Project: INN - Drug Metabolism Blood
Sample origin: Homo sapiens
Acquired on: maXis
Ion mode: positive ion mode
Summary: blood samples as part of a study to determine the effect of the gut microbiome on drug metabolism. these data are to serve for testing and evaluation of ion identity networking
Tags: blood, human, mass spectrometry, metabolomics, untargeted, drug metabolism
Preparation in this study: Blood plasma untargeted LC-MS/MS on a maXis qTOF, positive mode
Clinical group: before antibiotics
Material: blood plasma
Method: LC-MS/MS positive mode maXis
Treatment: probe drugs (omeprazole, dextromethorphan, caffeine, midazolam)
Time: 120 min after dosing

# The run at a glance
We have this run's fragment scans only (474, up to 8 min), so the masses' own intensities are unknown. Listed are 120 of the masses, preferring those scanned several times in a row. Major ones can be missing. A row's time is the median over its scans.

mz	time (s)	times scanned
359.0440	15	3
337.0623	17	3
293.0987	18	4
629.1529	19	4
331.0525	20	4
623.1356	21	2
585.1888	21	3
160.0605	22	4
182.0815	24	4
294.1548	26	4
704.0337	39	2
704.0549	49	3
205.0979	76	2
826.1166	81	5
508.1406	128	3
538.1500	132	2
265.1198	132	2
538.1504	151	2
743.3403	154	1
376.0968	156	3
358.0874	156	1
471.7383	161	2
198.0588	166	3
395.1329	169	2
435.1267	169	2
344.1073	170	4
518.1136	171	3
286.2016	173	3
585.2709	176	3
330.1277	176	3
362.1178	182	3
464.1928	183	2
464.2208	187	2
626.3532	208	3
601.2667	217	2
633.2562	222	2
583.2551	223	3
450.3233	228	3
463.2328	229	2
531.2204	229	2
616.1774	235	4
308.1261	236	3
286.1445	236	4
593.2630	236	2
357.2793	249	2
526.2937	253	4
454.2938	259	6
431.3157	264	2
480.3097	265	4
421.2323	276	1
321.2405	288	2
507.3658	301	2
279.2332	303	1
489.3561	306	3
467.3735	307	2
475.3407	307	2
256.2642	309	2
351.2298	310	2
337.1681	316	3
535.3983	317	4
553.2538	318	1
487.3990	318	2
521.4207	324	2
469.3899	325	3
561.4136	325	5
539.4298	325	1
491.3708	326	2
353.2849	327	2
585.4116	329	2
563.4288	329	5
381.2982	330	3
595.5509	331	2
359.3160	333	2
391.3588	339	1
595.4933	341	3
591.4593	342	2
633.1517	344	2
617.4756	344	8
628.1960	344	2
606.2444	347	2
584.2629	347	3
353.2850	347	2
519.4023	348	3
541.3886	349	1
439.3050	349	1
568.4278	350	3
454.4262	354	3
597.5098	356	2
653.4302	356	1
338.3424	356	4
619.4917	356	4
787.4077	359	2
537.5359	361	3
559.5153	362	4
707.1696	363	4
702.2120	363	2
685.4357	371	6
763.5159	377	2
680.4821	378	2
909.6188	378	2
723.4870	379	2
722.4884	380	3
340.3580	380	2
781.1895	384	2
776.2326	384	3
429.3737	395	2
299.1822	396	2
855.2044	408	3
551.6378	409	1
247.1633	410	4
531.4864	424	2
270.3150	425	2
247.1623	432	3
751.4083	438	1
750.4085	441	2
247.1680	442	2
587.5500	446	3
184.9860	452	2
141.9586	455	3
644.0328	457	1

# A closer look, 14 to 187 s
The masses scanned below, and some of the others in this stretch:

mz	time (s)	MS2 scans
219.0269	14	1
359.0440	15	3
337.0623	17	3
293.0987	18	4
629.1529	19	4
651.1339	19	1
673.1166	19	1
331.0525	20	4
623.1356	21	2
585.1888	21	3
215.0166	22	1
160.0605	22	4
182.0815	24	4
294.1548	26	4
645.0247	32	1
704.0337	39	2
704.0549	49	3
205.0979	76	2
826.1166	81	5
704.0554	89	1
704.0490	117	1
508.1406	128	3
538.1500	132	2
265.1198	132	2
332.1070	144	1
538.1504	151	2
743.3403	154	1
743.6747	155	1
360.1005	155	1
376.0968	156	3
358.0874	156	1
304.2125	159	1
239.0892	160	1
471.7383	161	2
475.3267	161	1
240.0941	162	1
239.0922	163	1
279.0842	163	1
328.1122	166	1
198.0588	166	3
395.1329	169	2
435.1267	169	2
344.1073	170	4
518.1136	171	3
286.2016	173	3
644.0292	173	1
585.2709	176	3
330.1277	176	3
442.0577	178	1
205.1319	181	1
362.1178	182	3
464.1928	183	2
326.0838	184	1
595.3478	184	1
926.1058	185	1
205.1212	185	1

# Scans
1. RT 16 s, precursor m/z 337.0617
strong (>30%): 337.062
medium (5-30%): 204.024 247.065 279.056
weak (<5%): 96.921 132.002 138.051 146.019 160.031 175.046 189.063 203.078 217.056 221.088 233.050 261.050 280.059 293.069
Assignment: Candidate ion formulas, none certain: C13H13N4O5S+ 0.10. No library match.

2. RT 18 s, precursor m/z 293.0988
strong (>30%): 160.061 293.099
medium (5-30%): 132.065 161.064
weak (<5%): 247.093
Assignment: [M+H]+, C10H16N2O8, O=C(O)CN(CCN(CC(=O)O)CC(=O)O)CC(=O)O, EDTA [level 2]. (Organic acids and derivatives > Carboxylic acids and derivatives)

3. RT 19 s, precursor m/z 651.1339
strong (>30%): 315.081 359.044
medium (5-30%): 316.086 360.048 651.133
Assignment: Candidate ion formulas, none certain: C30H28NaO15+ 0.13. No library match.

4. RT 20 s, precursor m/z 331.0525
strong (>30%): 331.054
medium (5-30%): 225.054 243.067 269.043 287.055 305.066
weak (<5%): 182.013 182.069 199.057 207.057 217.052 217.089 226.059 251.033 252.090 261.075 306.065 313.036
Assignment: Appears at about the same time as scan 2, and the two masses fit one molecule, C10H16N2O8, as [M+H]+ there and [M+K]+ here. The ion is then C10H16KN2O8+.

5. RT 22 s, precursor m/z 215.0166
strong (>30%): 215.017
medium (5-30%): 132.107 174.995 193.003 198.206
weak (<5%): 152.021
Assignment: Best ion formula, uncertain: C6H8NaO7+. A better scan would help confirm this.

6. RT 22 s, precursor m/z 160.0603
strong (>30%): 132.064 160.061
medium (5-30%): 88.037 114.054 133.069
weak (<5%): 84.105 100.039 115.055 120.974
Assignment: Precursor loses CO to 132.064. Likely formula C6H9NO4 ([M+H]+, ion C6H10NO4+). A better scan would help confirm this. (p = 0.82).
Ranked candidates for C6H9NO4 [M+H]+:
- methyl 3-formyloxy-2-methyliminopropanoate, CN=C(COC=O)C(=O)OC (7%)
- 6-methyl-5-oxomorpholine-3-carboxylic acid, CC1OCC(C(=O)O)NC1=O (7%)
- 3-formyl-1,3-oxazinane-2-carboxylic acid, O=CN1CCCOC1C(=O)O (4%)
- not listed (82%)

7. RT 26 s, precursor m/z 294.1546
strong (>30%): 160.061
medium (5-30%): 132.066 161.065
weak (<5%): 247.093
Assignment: Likely formula C12H23NO7 ([M+H]+, ion C12H24NO7+). (p = 0.77) Likely class: Carboxylic acids and derivatives.

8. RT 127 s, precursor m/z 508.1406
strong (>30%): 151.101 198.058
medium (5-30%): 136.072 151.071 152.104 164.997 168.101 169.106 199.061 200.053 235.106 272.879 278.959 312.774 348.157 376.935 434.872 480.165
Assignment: Candidate ion formulas, none certain: C25H27NNaO7S+ 0.08. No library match.

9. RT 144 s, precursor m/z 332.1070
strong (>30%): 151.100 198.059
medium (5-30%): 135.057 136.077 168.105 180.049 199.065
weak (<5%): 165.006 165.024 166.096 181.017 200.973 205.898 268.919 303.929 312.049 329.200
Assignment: [M+H]+ of C16H17N3O3S, probably COc1c(C)cnc(CS(=O)c2nc3ccc(O)cc3[nH]2)c1C. (p = 0.73). Likely class: Benzimidazoles.
Ranked candidates for C16H17N3O3S [M+H]+:
- COc1c(C)cnc(CS(=O)c2nc3ccc(O)cc3[nH]2)c1C (73%)
- COc1c(C)cnc(CS(=O)c2nc3c([nH]2)C=CCC3=O)c1C (3%)
- not listed (24%)

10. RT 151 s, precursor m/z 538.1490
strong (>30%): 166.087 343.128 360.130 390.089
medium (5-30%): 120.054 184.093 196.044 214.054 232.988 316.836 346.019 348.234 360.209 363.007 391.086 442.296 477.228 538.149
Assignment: [M+H]+ of C23H27N3O10S; a weak lead is COc1ccc2nc(S(=O)Cc3ncc(COC4OC(C(=O)O)C(O)C(O)C4O)c(OC)c3C)[nH]c2c1 or something close to it. (p = 0.51) Likely class: Benzimidazoles.

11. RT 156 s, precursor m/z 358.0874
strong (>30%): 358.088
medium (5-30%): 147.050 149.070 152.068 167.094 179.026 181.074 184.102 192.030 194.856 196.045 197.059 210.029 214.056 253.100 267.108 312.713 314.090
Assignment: Best ion formula, uncertain: C17H16N3O4S+. A better scan would help confirm this.

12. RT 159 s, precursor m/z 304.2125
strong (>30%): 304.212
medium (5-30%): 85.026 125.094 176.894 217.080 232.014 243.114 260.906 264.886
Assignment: Ion formula C15H30NO5+; adduct and structure open. A better scan would help confirm this.

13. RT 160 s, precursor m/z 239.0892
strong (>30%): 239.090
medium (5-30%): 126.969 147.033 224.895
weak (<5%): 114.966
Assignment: Ion formula C12H15O5+; adduct and structure open. A better scan would help confirm this.

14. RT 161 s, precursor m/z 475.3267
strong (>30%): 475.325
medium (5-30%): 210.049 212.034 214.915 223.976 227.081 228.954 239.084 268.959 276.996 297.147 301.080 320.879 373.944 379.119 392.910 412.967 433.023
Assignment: Ion formula C24H44N4NaO4+; adduct and structure open. This ion alone may not settle the call.

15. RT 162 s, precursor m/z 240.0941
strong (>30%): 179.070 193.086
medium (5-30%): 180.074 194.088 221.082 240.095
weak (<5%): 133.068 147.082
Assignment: Likely formula C12H14O5 ([M+H]+, ion C12H15O5+). The selected precursor is its M+1 isotope peak. (p = 0.91)

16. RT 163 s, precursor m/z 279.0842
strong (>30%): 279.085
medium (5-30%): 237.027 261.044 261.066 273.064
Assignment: Best ion formula, uncertain: C12H16NaO6+. A better scan would help confirm this.

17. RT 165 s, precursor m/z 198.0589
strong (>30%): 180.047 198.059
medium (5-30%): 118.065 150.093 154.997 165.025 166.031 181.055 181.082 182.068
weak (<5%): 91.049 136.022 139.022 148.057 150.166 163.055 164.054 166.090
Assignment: Precursor loses H2O to 180.047, CH4O to 166.031. Likely formula C9H11NO2S ([M+H]+, ion C9H12NO2S+). (p = 0.80)

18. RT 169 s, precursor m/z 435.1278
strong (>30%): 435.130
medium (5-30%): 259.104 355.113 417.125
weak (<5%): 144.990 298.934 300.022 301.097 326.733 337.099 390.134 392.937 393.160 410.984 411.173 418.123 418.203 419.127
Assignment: Best ion formula, uncertain: C19H24NaO10+. A better scan would help confirm this.

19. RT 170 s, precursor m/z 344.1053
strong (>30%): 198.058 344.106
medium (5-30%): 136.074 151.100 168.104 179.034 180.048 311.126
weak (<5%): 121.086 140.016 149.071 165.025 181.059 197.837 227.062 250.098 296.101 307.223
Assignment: Precursor loses CH4S to 296.101. By mass alone: 121.086 C5H13O3+. Candidate ion formulas, none certain: C17H18N3O3S+ 0.50. If right, neutral C17H17N3O3S, [M+H]+. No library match.

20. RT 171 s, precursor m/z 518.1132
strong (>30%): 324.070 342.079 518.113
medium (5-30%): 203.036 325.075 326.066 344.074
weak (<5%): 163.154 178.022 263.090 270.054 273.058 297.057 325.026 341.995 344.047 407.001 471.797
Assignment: Precursor loses C6H8O6 to 342.079. [M+H]+ of C24H21ClFN3O7; a weak lead is 1-hydroxymidazolam beta-glucuronide, O=C(O)C1OC(OCc2ncc3n2-c2ccc(Cl)cc2C(c2ccccc2F)=NC3)C(O)C(O)C1O or something close to it. (p = 0.62) Likely class: Benzodiazepines.

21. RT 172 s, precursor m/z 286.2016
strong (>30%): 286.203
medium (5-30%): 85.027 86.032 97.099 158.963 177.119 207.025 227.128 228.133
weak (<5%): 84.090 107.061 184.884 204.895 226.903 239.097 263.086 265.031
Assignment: Precursor loses C3H9N to 227.128. Ion formula C15H28NO4+; adduct and structure open.

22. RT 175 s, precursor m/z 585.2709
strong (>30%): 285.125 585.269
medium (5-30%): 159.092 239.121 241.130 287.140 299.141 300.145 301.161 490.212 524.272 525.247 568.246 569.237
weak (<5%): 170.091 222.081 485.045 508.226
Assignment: Precursor loses NH3 to 568.246, C2H4O2 to 525.247. Best ion formula, uncertain: C33H37N4O6+. (p = 0.84). Likely class: Tetrapyrroles and derivatives.
Ranked candidates for C33H36N4O6 [M+H]+:
- C=CC1=C(C)C(=O)NC1=Cc1[nH]c(Cc2[nH]c(C=C3NC(=O)C(C)=C3C=C)c(C)c2CCC(=O)O)c(CCC(=O)O)c1C (5%)
- C=Cc1c(O)[nH]c(=Cc2[nH]c(Cc3[nH]c(C=c4[nH]c(O)c(C=C)c4=C)c(C)c3CCC(=O)O)c(CCC(=O)O)c2C)c1=C (4%)
- C=C=c1c(C)c(O)[nH]c1=Cc1[nH]c(Cc2[nH]c(C=c3[nH]c(O)c(C)c3=C=C)c(C)c2CCC(=O)O)c(CCC(=O)O)c1C (3%)
- not listed (88%)

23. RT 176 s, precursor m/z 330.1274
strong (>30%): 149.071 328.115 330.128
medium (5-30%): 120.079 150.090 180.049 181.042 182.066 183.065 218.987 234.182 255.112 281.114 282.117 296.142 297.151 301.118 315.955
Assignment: Precursor loses H2S to 296.142. Ion formula C17H20N3O2S+; adduct and structure open.

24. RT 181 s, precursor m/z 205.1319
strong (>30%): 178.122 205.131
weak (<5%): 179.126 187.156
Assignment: Precursor loses HCN to 178.122. Ion formula C10H18N2NaO+; adduct and structure open. A better scan would help confirm this. (p = 0.93)

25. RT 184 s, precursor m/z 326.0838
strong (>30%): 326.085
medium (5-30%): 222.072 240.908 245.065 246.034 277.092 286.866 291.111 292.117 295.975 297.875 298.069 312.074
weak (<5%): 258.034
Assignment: Best ion formula, uncertain: C18H14ClFN3+.

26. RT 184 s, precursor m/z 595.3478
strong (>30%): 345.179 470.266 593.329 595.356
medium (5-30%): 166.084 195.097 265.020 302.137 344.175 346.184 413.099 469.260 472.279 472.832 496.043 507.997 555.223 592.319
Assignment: Best ion formula, uncertain: C33H45N4O6+. The selected precursor is its M+2 isotope peak. (p = 0.80)

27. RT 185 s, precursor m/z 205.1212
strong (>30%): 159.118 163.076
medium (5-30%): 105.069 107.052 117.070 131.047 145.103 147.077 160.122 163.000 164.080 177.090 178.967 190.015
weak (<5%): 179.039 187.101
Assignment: Precursor loses C2H4 to 177.090. [M+H-H2O]+ of C13H18O3, probably 2-Hydroxyibuprofen, CC(C(=O)O)c1ccc(CC(C)(C)O)cc1. (p = 0.89). Likely class: Phenylpropanoic acids.
Ranked candidates for C13H18O3 [M+H-H2O]+:
- 2-Hydroxyibuprofen, CC(C(=O)O)c1ccc(CC(C)(C)O)cc1 (89%)
- 1-Hydroxyibuprofen, CC(C(=O)O)c1ccc(C(O)C(C)C)cc1 (3%)
- not listed (8%)

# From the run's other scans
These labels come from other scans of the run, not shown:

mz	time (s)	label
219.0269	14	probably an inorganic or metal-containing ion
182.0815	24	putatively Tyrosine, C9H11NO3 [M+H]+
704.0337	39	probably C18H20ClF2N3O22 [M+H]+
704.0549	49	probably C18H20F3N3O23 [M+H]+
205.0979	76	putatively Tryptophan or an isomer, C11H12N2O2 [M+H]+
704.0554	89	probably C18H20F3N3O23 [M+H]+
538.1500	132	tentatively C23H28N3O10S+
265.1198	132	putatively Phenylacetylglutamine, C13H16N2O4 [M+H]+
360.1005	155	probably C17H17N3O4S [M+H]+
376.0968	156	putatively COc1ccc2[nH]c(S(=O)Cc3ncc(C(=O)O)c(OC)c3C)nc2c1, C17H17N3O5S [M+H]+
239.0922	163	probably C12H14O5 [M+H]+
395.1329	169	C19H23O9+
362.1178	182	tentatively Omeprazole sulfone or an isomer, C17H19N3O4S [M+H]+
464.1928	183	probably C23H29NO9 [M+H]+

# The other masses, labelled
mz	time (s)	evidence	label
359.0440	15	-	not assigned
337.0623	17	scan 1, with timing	probably [M+2Na-H]+ of the molecule that gives 293.0987 (putatively EDTA), usually a lab contaminant
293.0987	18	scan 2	putatively EDTA, C10H16N2O8 [M+H]+, usually a lab contaminant
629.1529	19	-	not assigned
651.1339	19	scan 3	not assigned
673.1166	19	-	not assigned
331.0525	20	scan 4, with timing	probably [M+K]+ of the molecule that gives 293.0987 (putatively EDTA), usually a lab contaminant
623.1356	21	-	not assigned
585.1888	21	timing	probably [2M+H]+ of the molecule that gives 293.0987 (putatively EDTA), usually a lab contaminant
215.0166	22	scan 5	tentatively C6H8NaO7+
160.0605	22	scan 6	probably C6H9NO4 [M+H]+
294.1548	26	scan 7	probably C12H23NO7 [M+H]+
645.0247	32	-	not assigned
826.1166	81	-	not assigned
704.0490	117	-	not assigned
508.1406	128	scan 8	not assigned
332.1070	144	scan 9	likely COc1c(C)cnc(CS(=O)c2nc3ccc(O)cc3[nH]2)c1C, C16H17N3O3S [M+H]+
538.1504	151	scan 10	tentatively COc1ccc2nc(S(=O)Cc3ncc(COC4OC(C(=O)O)C(O)C(O)C4O)c(OC)c3C)[nH]c2c1 or an isomer, C23H27N3O10S [M+H]+
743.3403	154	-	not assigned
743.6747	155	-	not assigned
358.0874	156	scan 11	tentatively C17H16N3O4S+
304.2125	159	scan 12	probably C15H30NO5+
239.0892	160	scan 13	probably C12H15O5+
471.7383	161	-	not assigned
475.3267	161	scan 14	probably C24H44N4NaO4+
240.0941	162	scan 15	perhaps an isotope peak of C12H15O5+
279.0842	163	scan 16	tentatively C12H16NaO6+
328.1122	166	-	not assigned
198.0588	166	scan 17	probably C9H11NO2S [M+H]+
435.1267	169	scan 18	tentatively C19H24NaO10+
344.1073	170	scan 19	not assigned
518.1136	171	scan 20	tentatively 1-hydroxymidazolam beta-glucuronide or an isomer, C24H21ClFN3O7 [M+H]+
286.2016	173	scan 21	probably C15H28NO4+
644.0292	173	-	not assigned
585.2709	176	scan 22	tentatively C33H37N4O6+
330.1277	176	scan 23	probably C17H20N3O2S+
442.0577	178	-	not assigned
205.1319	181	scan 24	probably C10H18N2NaO+
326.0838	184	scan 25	tentatively C18H14ClFN3+
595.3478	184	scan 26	perhaps an isotope peak of C33H45N4O6+
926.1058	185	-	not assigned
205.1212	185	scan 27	likely 2-Hydroxyibuprofen, C13H18O3 [M+H-H2O]+

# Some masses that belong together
- At 18 s, 4 masses probably come from one molecule, putatively EDTA (C10H16N2O8), usually a lab contaminant: 293.0987 [M+H]+, 331.0525 [M+K]+, 337.0623 [M+2Na-H]+ and 585.1888 [2M+H]+.